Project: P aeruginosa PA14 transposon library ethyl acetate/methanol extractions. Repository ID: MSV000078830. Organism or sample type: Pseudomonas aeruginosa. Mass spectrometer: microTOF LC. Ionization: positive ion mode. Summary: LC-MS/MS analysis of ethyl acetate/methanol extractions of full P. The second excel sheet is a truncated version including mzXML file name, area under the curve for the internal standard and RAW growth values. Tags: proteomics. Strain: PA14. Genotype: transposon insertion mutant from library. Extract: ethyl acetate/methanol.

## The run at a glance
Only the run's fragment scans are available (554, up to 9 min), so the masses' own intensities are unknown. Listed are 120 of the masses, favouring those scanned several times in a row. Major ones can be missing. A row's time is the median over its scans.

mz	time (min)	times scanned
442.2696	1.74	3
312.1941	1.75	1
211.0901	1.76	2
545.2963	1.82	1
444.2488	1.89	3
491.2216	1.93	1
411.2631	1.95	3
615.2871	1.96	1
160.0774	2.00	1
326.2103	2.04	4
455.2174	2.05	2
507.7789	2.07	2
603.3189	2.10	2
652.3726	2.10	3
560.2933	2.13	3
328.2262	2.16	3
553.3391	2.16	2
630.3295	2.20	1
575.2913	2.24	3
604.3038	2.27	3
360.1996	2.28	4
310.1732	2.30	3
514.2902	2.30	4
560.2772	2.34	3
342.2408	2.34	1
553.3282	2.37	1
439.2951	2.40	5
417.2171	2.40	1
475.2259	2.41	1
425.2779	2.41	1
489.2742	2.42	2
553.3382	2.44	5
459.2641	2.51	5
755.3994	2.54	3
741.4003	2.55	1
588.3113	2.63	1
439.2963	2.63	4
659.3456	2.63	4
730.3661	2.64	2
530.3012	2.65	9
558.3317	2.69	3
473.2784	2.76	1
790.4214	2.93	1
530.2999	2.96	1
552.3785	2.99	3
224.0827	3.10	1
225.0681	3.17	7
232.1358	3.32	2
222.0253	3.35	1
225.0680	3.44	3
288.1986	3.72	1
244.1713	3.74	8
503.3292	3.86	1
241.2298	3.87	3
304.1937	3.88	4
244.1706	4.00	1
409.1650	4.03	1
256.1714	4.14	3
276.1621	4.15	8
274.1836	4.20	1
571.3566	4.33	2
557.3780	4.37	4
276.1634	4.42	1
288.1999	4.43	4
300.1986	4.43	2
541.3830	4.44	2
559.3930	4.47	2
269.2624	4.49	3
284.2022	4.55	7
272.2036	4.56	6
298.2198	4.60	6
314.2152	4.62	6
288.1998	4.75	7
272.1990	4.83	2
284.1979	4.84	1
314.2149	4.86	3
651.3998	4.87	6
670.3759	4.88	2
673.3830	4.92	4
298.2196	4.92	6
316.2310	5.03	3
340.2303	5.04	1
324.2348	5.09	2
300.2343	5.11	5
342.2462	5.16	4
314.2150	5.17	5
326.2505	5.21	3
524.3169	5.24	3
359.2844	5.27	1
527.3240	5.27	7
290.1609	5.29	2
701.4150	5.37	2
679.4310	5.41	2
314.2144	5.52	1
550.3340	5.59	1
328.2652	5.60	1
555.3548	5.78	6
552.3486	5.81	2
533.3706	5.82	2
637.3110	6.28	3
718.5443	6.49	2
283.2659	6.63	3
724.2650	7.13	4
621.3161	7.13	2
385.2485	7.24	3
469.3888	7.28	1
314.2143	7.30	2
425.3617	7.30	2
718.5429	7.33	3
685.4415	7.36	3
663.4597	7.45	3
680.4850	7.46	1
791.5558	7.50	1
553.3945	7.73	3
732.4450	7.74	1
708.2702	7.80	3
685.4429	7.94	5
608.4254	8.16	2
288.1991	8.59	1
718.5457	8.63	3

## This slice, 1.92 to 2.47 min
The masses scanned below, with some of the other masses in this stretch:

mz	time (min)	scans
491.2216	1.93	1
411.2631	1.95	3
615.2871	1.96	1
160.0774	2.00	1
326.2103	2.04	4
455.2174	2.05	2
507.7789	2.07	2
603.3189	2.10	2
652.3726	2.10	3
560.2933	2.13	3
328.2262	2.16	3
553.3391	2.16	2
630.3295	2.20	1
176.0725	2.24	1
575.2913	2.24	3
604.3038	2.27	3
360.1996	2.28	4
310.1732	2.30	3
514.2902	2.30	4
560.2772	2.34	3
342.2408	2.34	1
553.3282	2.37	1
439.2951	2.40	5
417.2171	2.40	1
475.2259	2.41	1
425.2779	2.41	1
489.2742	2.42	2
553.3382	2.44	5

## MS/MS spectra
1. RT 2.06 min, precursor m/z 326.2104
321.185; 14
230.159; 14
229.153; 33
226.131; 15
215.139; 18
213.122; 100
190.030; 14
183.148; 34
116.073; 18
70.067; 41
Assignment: Ion formula probably C16H28N3O4+.
Structure candidates for C16H27N3O4 [M+H]+, most likely first:
  Ile-Pro-Pro, CCC(C)C(N)C(=O)N1CCCC1C(=O)N1CCCC1C(=O)O, p=0.32
  Leu-Pro-Pro, CC(C)CC(N)C(=O)N1CCCC1C(=O)N1CCCC1C(=O)O, p=0.17
  something else, p=0.51
Peak formulas, by exact mass:
  70.067 C4H8N+
  183.148 C10H19N2O+ (C6H9NO3 lost)
  213.122 C10H17N2O3+ (C6H11NO lost)
  215.139 C10H19N2O3+ (C6H9NO lost)
  229.153 C11H21N2O3+ (C5H7NO lost)

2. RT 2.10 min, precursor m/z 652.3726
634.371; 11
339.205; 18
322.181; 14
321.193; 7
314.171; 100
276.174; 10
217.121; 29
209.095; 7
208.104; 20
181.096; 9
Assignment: Ion C30H50N7O9+, likely [M+H]+ of C30H49N7O9; structure open. Likely class: Polypeptides. A better scan would help confirm this.
Structure candidates for C30H49N7O9 [M+H]+, most likely first:
  CC(C)CC(NC(=O)C1CCCN1C(=O)C(N)CCC(N)=O)C(=O)N1CCCC1C(=O)N1CCCC1C(=O)NC(C(=O)O)C(C)O (in silico), p=0.11
  something else, p=0.89
Peak formulas, by exact mass:
  208.104 C5H14N5O4+
  276.174 C20H22N+

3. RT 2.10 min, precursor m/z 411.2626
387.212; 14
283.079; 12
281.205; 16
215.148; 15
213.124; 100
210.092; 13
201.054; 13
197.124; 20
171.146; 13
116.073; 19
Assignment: Tentatively CC(C)C(N)C(=O)NC(C(=O)N1CCCC1C(=O)N1CCCC1C(=O)O)C(C)C or a related isomer (C20H34N4O5, [M+H]+). A better scan would help confirm this.
Peak formulas, by exact mass:
  197.124 C5H17N4O4+
  201.054 C12H9O3+
  210.092 C14H12NO+
  213.124 C10H17N2O3+ (C10H18N2O2 lost)
  215.148 C9H19N4O2+ (C11H16O3 lost)
  281.205 C12H29N2O5+ (C8H6N2 lost)

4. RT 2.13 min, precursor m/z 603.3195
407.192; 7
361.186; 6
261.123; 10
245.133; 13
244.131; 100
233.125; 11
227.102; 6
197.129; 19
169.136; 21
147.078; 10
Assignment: [M+H]+ of C29H42N6O8; probably CC(C)C(N)C(=O)N1CCCC1C(=O)NC(Cc1ccc(O)cc1)C(=O)N1CCCC1C(=O)NC(CCC(N)=O)C(=O)O or a near isomer.
Peak formulas, by exact mass:
  147.078 C5H11N2O3+
  197.129 C10H17N2O2+
  233.125 C8H17N4O4+
  261.123 C14H17N2O3+

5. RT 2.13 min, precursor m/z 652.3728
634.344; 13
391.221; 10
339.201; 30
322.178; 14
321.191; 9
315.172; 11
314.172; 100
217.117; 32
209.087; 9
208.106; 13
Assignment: Ion C30H50N7O9+, likely [M+H]+ of C30H49N7O9; structure open. A better scan would help confirm this.
Structure candidates for C30H49N7O9 [M+H]+, most likely first:
  CC(C)CC(NC(=O)C1CCCN1C(=O)C(N)CCC(N)=O)C(=O)N1CCCC1C(=O)N1CCCC1C(=O)NC(C(=O)O)C(C)O (in silico), p=0.11
  something else, p=0.89

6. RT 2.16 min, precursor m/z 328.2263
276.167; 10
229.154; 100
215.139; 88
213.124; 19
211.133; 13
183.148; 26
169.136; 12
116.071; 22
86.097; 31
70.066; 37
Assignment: Ion formula probably C16H30N3O4+.
Structure candidates for C16H29N3O4 [M+H]+, most likely first:
  CCC(C)C(NC(=O)C1CCCN1C(=O)C(N)C(C)C)C(=O)O, p=0.15
  Ile-Pro-Val, CCC(C)C(N)C(=O)N1CCCC1C(=O)NC(C(=O)O)C(C)C, p=0.13
  Diprotin B, CC(C)CC(NC(=O)C1CCCN1C(=O)C(N)C(C)C)C(=O)O, p=0.08
  something else, p=0.64
Peak formulas, by exact mass:
  70.066 C4H8N+
  86.097 C5H12N+
  116.071 C5H10NO2+
  183.148 C10H19N2O+ (C6H11NO3 lost)
  211.133 C12H19O3+ (C4H11N3O lost)
  213.124 C10H17N2O3+ (C6H13NO lost)
  215.139 C10H19N2O3+ (C6H11NO lost)
  229.154 C11H21N2O3+ (C5H9NO lost)

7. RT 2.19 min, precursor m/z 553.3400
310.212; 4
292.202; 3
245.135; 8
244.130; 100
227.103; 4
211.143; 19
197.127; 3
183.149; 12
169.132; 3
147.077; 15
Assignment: Tentatively CC(C)CC(N)C(=O)N1CCCC1C(=O)NC(C(=O)N1CCCC1C(=O)NC(CCC(N)=O)C(=O)O)C(C)C or a related isomer (C26H44N6O7, [M+H]+).
Peak formulas, by exact mass:
  147.077 C5H11N2O3+
  183.149 C10H19N2O+
  211.143 C11H19N2O2+
  310.212 C16H28N3O3+

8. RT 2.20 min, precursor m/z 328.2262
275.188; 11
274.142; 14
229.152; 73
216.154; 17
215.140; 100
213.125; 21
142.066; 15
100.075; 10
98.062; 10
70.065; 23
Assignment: Ion formula probably C16H30N3O4+.
Structure candidates for C16H29N3O4 [M+H]+, most likely first:
  Ile-Pro-Val, CCC(C)C(N)C(=O)N1CCCC1C(=O)NC(C(=O)O)C(C)C, p=0.22
  CCC(C)C(NC(=O)C1CCCN1C(=O)C(N)C(C)C)C(=O)O, p=0.09
  Diprotin B, CC(C)CC(NC(=O)C1CCCN1C(=O)C(N)C(C)C)C(=O)O, p=0.07
  something else, p=0.62
Peak formulas, by exact mass:
  70.065 C4H8N+
  100.075 C5H10NO+
  142.066 C10H8N+
  215.140 C10H19N2O3+ (C6H11NO lost)

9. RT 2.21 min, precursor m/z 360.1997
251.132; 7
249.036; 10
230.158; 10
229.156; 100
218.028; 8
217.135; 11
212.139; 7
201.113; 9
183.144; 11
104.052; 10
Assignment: Ion formula probably C16H30N3O4S+. A better scan would help confirm this.
Structure candidates for C16H29N3O4S [M+H]+, most likely first:
  Met-Pro-Ile, CCC(C)C(NC(=O)C1CCCN1C(=O)C(N)CCSC)C(=O)O, p=0.22
  Met-Pro-Leu, CSCCC(N)C(=O)N1CCCC1C(=O)NC(CC(C)C)C(=O)O, p=0.09
  CSCCC(N)C(=O)N1CCC(C(=O)NC(C(=O)O)C(C)C)CC1, p=0.03
  something else, p=0.66
Peak formulas, by exact mass:
  104.052 C4H10NS+
  201.113 C10H17O4+ (C6H13N3S lost)
  212.139 C10H18N3O2+ (C6H12O2S lost)
  229.156 C11H21N2O3+ (C5H9NOS lost)
  251.132 C11H23O4S+ (C5H7N3 lost)

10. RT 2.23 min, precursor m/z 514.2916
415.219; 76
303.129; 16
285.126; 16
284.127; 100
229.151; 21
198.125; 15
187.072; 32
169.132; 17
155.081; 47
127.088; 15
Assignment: Ion C23H40N5O8+, likely [M+H]+ of C23H39N5O8; structure open. A better scan would help confirm this.
Peak formulas, by exact mass:
  127.088 C6H11N2O+
  155.081 C7H11N2O2+
  187.072 C7H11N2O4+
  284.127 C12H18N3O5+
  285.126 C9H21N2O8+
  303.129 C11H19N4O6+
  415.219 C18H31N4O7+ (C5H9NO lost)

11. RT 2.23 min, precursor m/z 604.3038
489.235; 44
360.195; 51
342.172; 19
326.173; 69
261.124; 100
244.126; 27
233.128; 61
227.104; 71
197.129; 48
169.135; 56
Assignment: Tentatively beta-casochemotide-1, CC(C)C(NC(=O)C1CCCN1C(=O)C(N)Cc1ccc(O)cc1)C(=O)NC(CCC(=O)O)C(=O)N1CCCC1C(=O)O or a related isomer (C29H41N5O9, [M+H]+). A better scan would help confirm this.
Structure candidates for C29H41N5O9 [M+H]+, most likely first:
  beta-casochemotide-1, CC(C)C(NC(=O)C1CCCN1C(=O)C(N)Cc1ccc(O)cc1)C(=O)NC(CCC(=O)O)C(=O)N1CCCC1C(=O)O, p=0.37
  something else, p=0.63
Peak formulas, by exact mass:
  169.135 C9H17N2O+
  197.129 C10H17N2O2+
  227.104 C10H15N2O4+
  233.128 C13H17N2O2+
  244.126 C5H18N5O6+
  261.124 C14H17N2O3+
  489.235 C24H33N4O7+ (C5H9NO2 lost)

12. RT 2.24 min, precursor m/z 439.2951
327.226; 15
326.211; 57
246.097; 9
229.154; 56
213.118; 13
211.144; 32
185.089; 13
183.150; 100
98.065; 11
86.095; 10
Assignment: Ion formula probably C22H39N4O5+.
Peak formulas, by exact mass:
  86.095 C5H12N+
  183.150 C10H19N2O+
  211.144 C11H19N2O2+
  213.118 C5H17N4O5+
  229.154 C11H21N2O3+
  326.211 C21H28NO2+
  327.226 C17H31N2O4+ (C5H8N2O lost)

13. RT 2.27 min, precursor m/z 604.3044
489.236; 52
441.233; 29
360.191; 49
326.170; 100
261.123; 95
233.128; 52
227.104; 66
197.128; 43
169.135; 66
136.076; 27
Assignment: Ion C29H42N5O9+, likely [M+H]+ of C29H41N5O9; structure open. Likely class: Polypeptides. A better scan would help confirm this.
Structure candidates for C29H41N5O9 [M+H]+, most likely first:
  beta-casochemotide-1, CC(C)C(NC(=O)C1CCCN1C(=O)C(N)Cc1ccc(O)cc1)C(=O)NC(CCC(=O)O)C(=O)N1CCCC1C(=O)O, p=0.37
  something else, p=0.63
Peak formulas, by exact mass:
  136.076 C8H10NO+
  169.135 C9H17N2O+
  197.128 C10H17N2O2+
  227.104 C10H15N2O4+
  233.128 C13H17N2O2+
  261.123 C14H17N2O3+
  489.236 C24H33N4O7+ (C5H9NO2 lost)

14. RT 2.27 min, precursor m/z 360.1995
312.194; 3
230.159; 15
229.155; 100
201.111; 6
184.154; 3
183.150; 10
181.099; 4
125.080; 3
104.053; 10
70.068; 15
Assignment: Ion formula probably C16H30N3O4S+. A better scan would help confirm this.
Structure candidates for C16H29N3O4S [M+H]+, most likely first:
  Met-Pro-Ile, CCC(C)C(NC(=O)C1CCCN1C(=O)C(N)CCSC)C(=O)O, p=0.18
  Met-Pro-Leu, CSCCC(N)C(=O)N1CCCC1C(=O)NC(CC(C)C)C(=O)O, p=0.07
  something else, p=0.75
Peak formulas, by exact mass:
  104.053 C4H10NS+
  183.150 C10H19N2O+ (C6H11NO3S lost)
  229.155 C11H21N2O3+ (C5H9NOS lost)

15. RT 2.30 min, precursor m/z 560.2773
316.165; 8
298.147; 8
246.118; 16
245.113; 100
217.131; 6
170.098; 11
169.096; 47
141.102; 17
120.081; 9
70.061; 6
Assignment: [M+H]+ of C27H37N5O8; probably CC(N)C(=O)N1CCCC1C(=O)NC(Cc1ccccc1)C(=O)N1CCCC1C(=O)NC(CCC(=O)O)C(=O)O or a near isomer. Likely class: Polypeptides.
Peak formulas, by exact mass:
  120.081 C8H10N+
  141.102 C7H13N2O+
  169.096 C8H13N2O2+
  245.113 C10H17N2O5+
  316.165 C17H22N3O3+

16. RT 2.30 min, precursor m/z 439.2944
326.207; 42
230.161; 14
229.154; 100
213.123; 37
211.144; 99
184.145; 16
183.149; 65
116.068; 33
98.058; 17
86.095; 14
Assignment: Ion C22H39N4O5+, likely [M+H]+ of C22H38N4O5; structure open. A better scan would help confirm this.
Structure candidates for C22H38N4O5 [M+H]+, most likely first:
  CCC(C)C(N)C(=O)N1CCCC1C(=O)NC(CC(C)C)C(=O)N1CCCC1C(=O)O (in silico), p=0.06
  CC(C)CC(N)C(=O)N1CCCC1C(=O)NC(CC(C)C)C(=O)N1CCCC1C(=O)O (in silico), p=0.05
  CCC(C)C(NC(=O)C1CCCN1C(=O)C(N)CC(C)C)C(=O)N1CCCC1C(=O)O (in silico), p=0.03
  something else, p=0.86
Peak formulas, by exact mass:
  86.095 C5H12N+
  183.149 C10H19N2O+
  184.145 C9H18N3O+
  211.144 C11H19N2O2+
  213.123 C10H17N2O3+
  229.154 C11H21N2O3+
  326.207 C16H28N3O4+ (C6H11NO lost)

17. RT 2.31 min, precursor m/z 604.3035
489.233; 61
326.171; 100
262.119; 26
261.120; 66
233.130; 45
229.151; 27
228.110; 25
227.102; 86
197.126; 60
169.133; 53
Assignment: Ion C29H42N5O9+, likely [M+H]+ of C29H41N5O9; structure open.
Structure candidates for C29H41N5O9 [M+H]+, most likely first:
  beta-casochemotide-1, CC(C)C(NC(=O)C1CCCN1C(=O)C(N)Cc1ccc(O)cc1)C(=O)NC(CCC(=O)O)C(=O)N1CCCC1C(=O)O, p=0.39
  something else, p=0.61
Peak formulas, by exact mass:
  169.133 C9H17N2O+
  227.102 C10H15N2O4+
  261.120 C9H17N4O5+
  262.119 C13H16N3O3+
  326.171 C15H24N3O5+
  489.233 C24H33N4O7+ (C5H9NO2 lost)

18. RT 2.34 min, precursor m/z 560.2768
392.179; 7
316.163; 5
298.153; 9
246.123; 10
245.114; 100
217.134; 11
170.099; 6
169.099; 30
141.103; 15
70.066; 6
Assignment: [M+H]+ of C27H37N5O8; probably CC(N)C(=O)N1CCCC1C(=O)NC(Cc1ccccc1)C(=O)N1CCCC1C(=O)NC(CCC(=O)O)C(=O)O or a near isomer.
Peak formulas, by exact mass:
  70.066 C4H8N+
  141.103 C7H13N2O+
  169.099 C8H13N2O2+
  217.134 C13H17N2O+
  245.114 C10H17N2O5+
  246.123 C13H16N3O2+

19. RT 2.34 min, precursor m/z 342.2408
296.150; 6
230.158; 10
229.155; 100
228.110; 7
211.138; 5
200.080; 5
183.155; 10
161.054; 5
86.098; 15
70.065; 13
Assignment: Tentatively diprotin A, CCC(C)C(N)C(=O)N1CCCC1C(=O)NC(C(=O)O)C(C)CC or a related isomer (C17H31N3O4, [M+H]+).
Structure candidates for C17H31N3O4 [M+H]+, most likely first:
  diprotin A, CCC(C)C(N)C(=O)N1CCCC1C(=O)NC(C(=O)O)C(C)CC, p=0.34
  Leu-Pro-Ile, CCC(C)C(NC(=O)C1CCCN1C(=O)C(N)CC(C)C)C(=O)O, p=0.05
  Ile-Pro-Leu, CCC(C)C(N)C(=O)N1CCCC1C(=O)NC(CC(C)C)C(=O)O, p=0.05
  CCC(C)C(NC(=O)C1CCCN1C(=O)C(NC)C(C)C)C(=O)O (in silico), p=0.03
  something else, p=0.53
Peak formulas, by exact mass:
  70.065 C4H8N+
  86.098 C5H12N+
  161.054 C5H9N2O4+ (C12H23N lost)
  229.155 C11H21N2O3+ (C6H11NO lost)

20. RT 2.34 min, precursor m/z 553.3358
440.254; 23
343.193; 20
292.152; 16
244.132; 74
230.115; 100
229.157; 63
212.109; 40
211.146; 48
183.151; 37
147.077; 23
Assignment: Ion C26H45N6O7+, likely [M+H]+ of C26H44N6O7; structure open. A better scan would help confirm this.
Structure candidates for C26H44N6O7 [M+H]+, most likely first:
  CC(C)CC(N)C(=O)N1CCCC1C(=O)NC(C(=O)N1CCCC1C(=O)NC(CCC(N)=O)C(=O)O)C(C)C, p=0.27
  CCC(C)C(N)C(=O)N1CCCC1C(=O)NC(C(=O)N1CCCC1C(=O)NC(CCC(N)=O)C(=O)O)C(C)C (in silico), p=0.06
  something else, p=0.67
Peak formulas, by exact mass:
  147.077 C5H11N2O3+
  183.151 C10H19N2O+
  212.109 C14H14NO+

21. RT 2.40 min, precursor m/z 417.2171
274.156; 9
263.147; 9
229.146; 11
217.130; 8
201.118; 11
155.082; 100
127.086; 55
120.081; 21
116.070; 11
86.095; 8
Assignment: Ion C21H29N4O5+, likely [M+H]+ of C21H28N4O5; structure open. A better scan would help confirm this.
Structure candidates for C21H28N4O5 [M+H]+, most likely first:
  NC(Cc1ccccc1)C(=O)N1CCCC1C(=O)NCC(=O)N1CCCC1C(=O)O, p=0.08
  O=C(CNC(=O)C1CCCN1)NC(Cc1ccccc1)C(=O)N1CCCC1C(=O)O (in silico), p=0.04
  NCC(=O)N1CCCC1C(=O)NC(Cc1ccccc1)C(=O)N1CCCC1C(=O)O (in silico), p=0.03
  something else, p=0.85
Peak formulas, by exact mass:
  86.095 C5H12N+
  116.070 C5H10NO2+
  120.081 C8H10N+
  127.086 C6H11N2O+
  155.082 C7H11N2O2+
  217.130 C8H17N4O3+
  229.146 C13H17N4+ (C8H12O5 lost)

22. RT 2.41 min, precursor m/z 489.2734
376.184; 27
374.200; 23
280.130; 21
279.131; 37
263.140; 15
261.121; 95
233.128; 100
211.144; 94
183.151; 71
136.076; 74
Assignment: Tentatively CC(C)CC(N)C(=O)N1CCCC1C(=O)NC(Cc1ccc(O)cc1)C(=O)N1CCCC1C(=O)O or a related isomer (C25H36N4O6, [M+H]+). Likely class: Polypeptides. A better scan would help confirm this.
Structure candidates for C25H36N4O6 [M+H]+, most likely first:
  CC(C)CC(N)C(=O)N1CCCC1C(=O)NC(Cc1ccc(O)cc1)C(=O)N1CCCC1C(=O)O, p=0.27
  CCC(C)C(N)C(=O)N1CCCC1C(=O)NC(Cc1ccc(O)cc1)C(=O)N1CCCC1C(=O)O (in silico), p=0.04
  something else, p=0.69
Peak formulas, by exact mass:
  136.076 C8H10NO+
  183.151 C10H19N2O+
  211.144 C11H19N2O2+
  233.128 C13H17N2O2+
  263.140 C14H19N2O3+
  376.184 C19H26N3O5+ (C6H11NO lost)

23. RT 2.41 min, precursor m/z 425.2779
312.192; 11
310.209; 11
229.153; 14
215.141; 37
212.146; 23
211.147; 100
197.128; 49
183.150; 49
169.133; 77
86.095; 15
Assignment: Ion C21H37N4O5+, likely [M+H]+ of C21H36N4O5; structure open. A better scan would help confirm this.
Structure candidates for C21H36N4O5 [M+H]+, most likely first:
  CC(C)CC(N)C(=O)N1CCCC1C(=O)NC(C(=O)N1CCCC1C(=O)O)C(C)C (in silico), p=0.13
  CCC(C)C(N)C(=O)N1CCCC1C(=O)NC(C(=O)N1CCCC1C(=O)O)C(C)C (in silico), p=0.04
  something else, p=0.83
Peak formulas, by exact mass:
  86.095 C5H12N+
  169.133 C9H17N2O+
  183.150 C10H19N2O+
  197.128 C10H17N2O2+
  211.147 C16H19+
  229.153 C11H21N2O3+ (C10H16N2O2 lost)
  310.209 C16H28N3O3+ (C5H9NO2 lost)
  312.192 C15H26N3O4+ (C6H11NO lost)

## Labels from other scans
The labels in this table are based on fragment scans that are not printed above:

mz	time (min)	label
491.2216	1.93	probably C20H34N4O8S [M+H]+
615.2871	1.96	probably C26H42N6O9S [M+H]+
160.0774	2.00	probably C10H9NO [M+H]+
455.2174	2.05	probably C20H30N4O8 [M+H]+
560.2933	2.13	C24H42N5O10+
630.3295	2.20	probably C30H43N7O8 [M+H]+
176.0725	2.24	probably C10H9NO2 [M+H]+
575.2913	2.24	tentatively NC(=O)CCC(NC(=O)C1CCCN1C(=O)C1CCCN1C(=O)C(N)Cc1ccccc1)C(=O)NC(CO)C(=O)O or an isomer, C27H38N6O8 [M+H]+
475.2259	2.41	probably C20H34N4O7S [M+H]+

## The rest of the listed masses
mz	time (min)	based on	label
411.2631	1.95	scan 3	tentatively CC(C)C(N)C(=O)NC(C(=O)N1CCCC1C(=O)N1CCCC1C(=O)O)C(C)C or an isomer, C20H34N4O5 [M+H]+
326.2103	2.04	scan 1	tentatively C16H28N3O4+
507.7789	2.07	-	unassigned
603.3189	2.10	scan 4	likely CC(C)C(N)C(=O)N1CCCC1C(=O)NC(Cc1ccc(O)cc1)C(=O)N1CCCC1C(=O)NC(CCC(N)=O)C(=O)O or an isomer, C29H42N6O8 [M+H]+
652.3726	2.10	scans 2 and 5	probably C30H49N7O9 [M+H]+
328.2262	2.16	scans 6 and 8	tentatively C16H30N3O4+
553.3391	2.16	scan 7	tentatively CC(C)CC(N)C(=O)N1CCCC1C(=O)NC(C(=O)N1CCCC1C(=O)NC(CCC(N)=O)C(=O)O)C(C)C or an isomer, C26H44N6O7 [M+H]+
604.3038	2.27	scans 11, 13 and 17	tentatively beta-casochemotide-1 or an isomer, C29H41N5O9 [M+H]+
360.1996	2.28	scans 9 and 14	tentatively C16H30N3O4S+
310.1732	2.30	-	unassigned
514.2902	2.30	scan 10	probably C23H39N5O8 [M+H]+
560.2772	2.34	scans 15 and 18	likely CC(N)C(=O)N1CCCC1C(=O)NC(Cc1ccccc1)C(=O)N1CCCC1C(=O)NC(CCC(=O)O)C(=O)O or an isomer, C27H37N5O8 [M+H]+
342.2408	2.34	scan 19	tentatively diprotin A or an isomer, C17H31N3O4 [M+H]+
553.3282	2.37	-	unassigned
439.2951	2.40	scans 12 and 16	probably C22H38N4O5 [M+H]+
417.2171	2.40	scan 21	probably C21H28N4O5 [M+H]+
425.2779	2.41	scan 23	probably C21H36N4O5 [M+H]+
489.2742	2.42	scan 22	tentatively CC(C)CC(N)C(=O)N1CCCC1C(=O)NC(Cc1ccc(O)cc1)C(=O)N1CCCC1C(=O)O or an isomer, C25H36N4O6 [M+H]+
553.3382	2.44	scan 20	probably C26H44N6O7 [M+H]+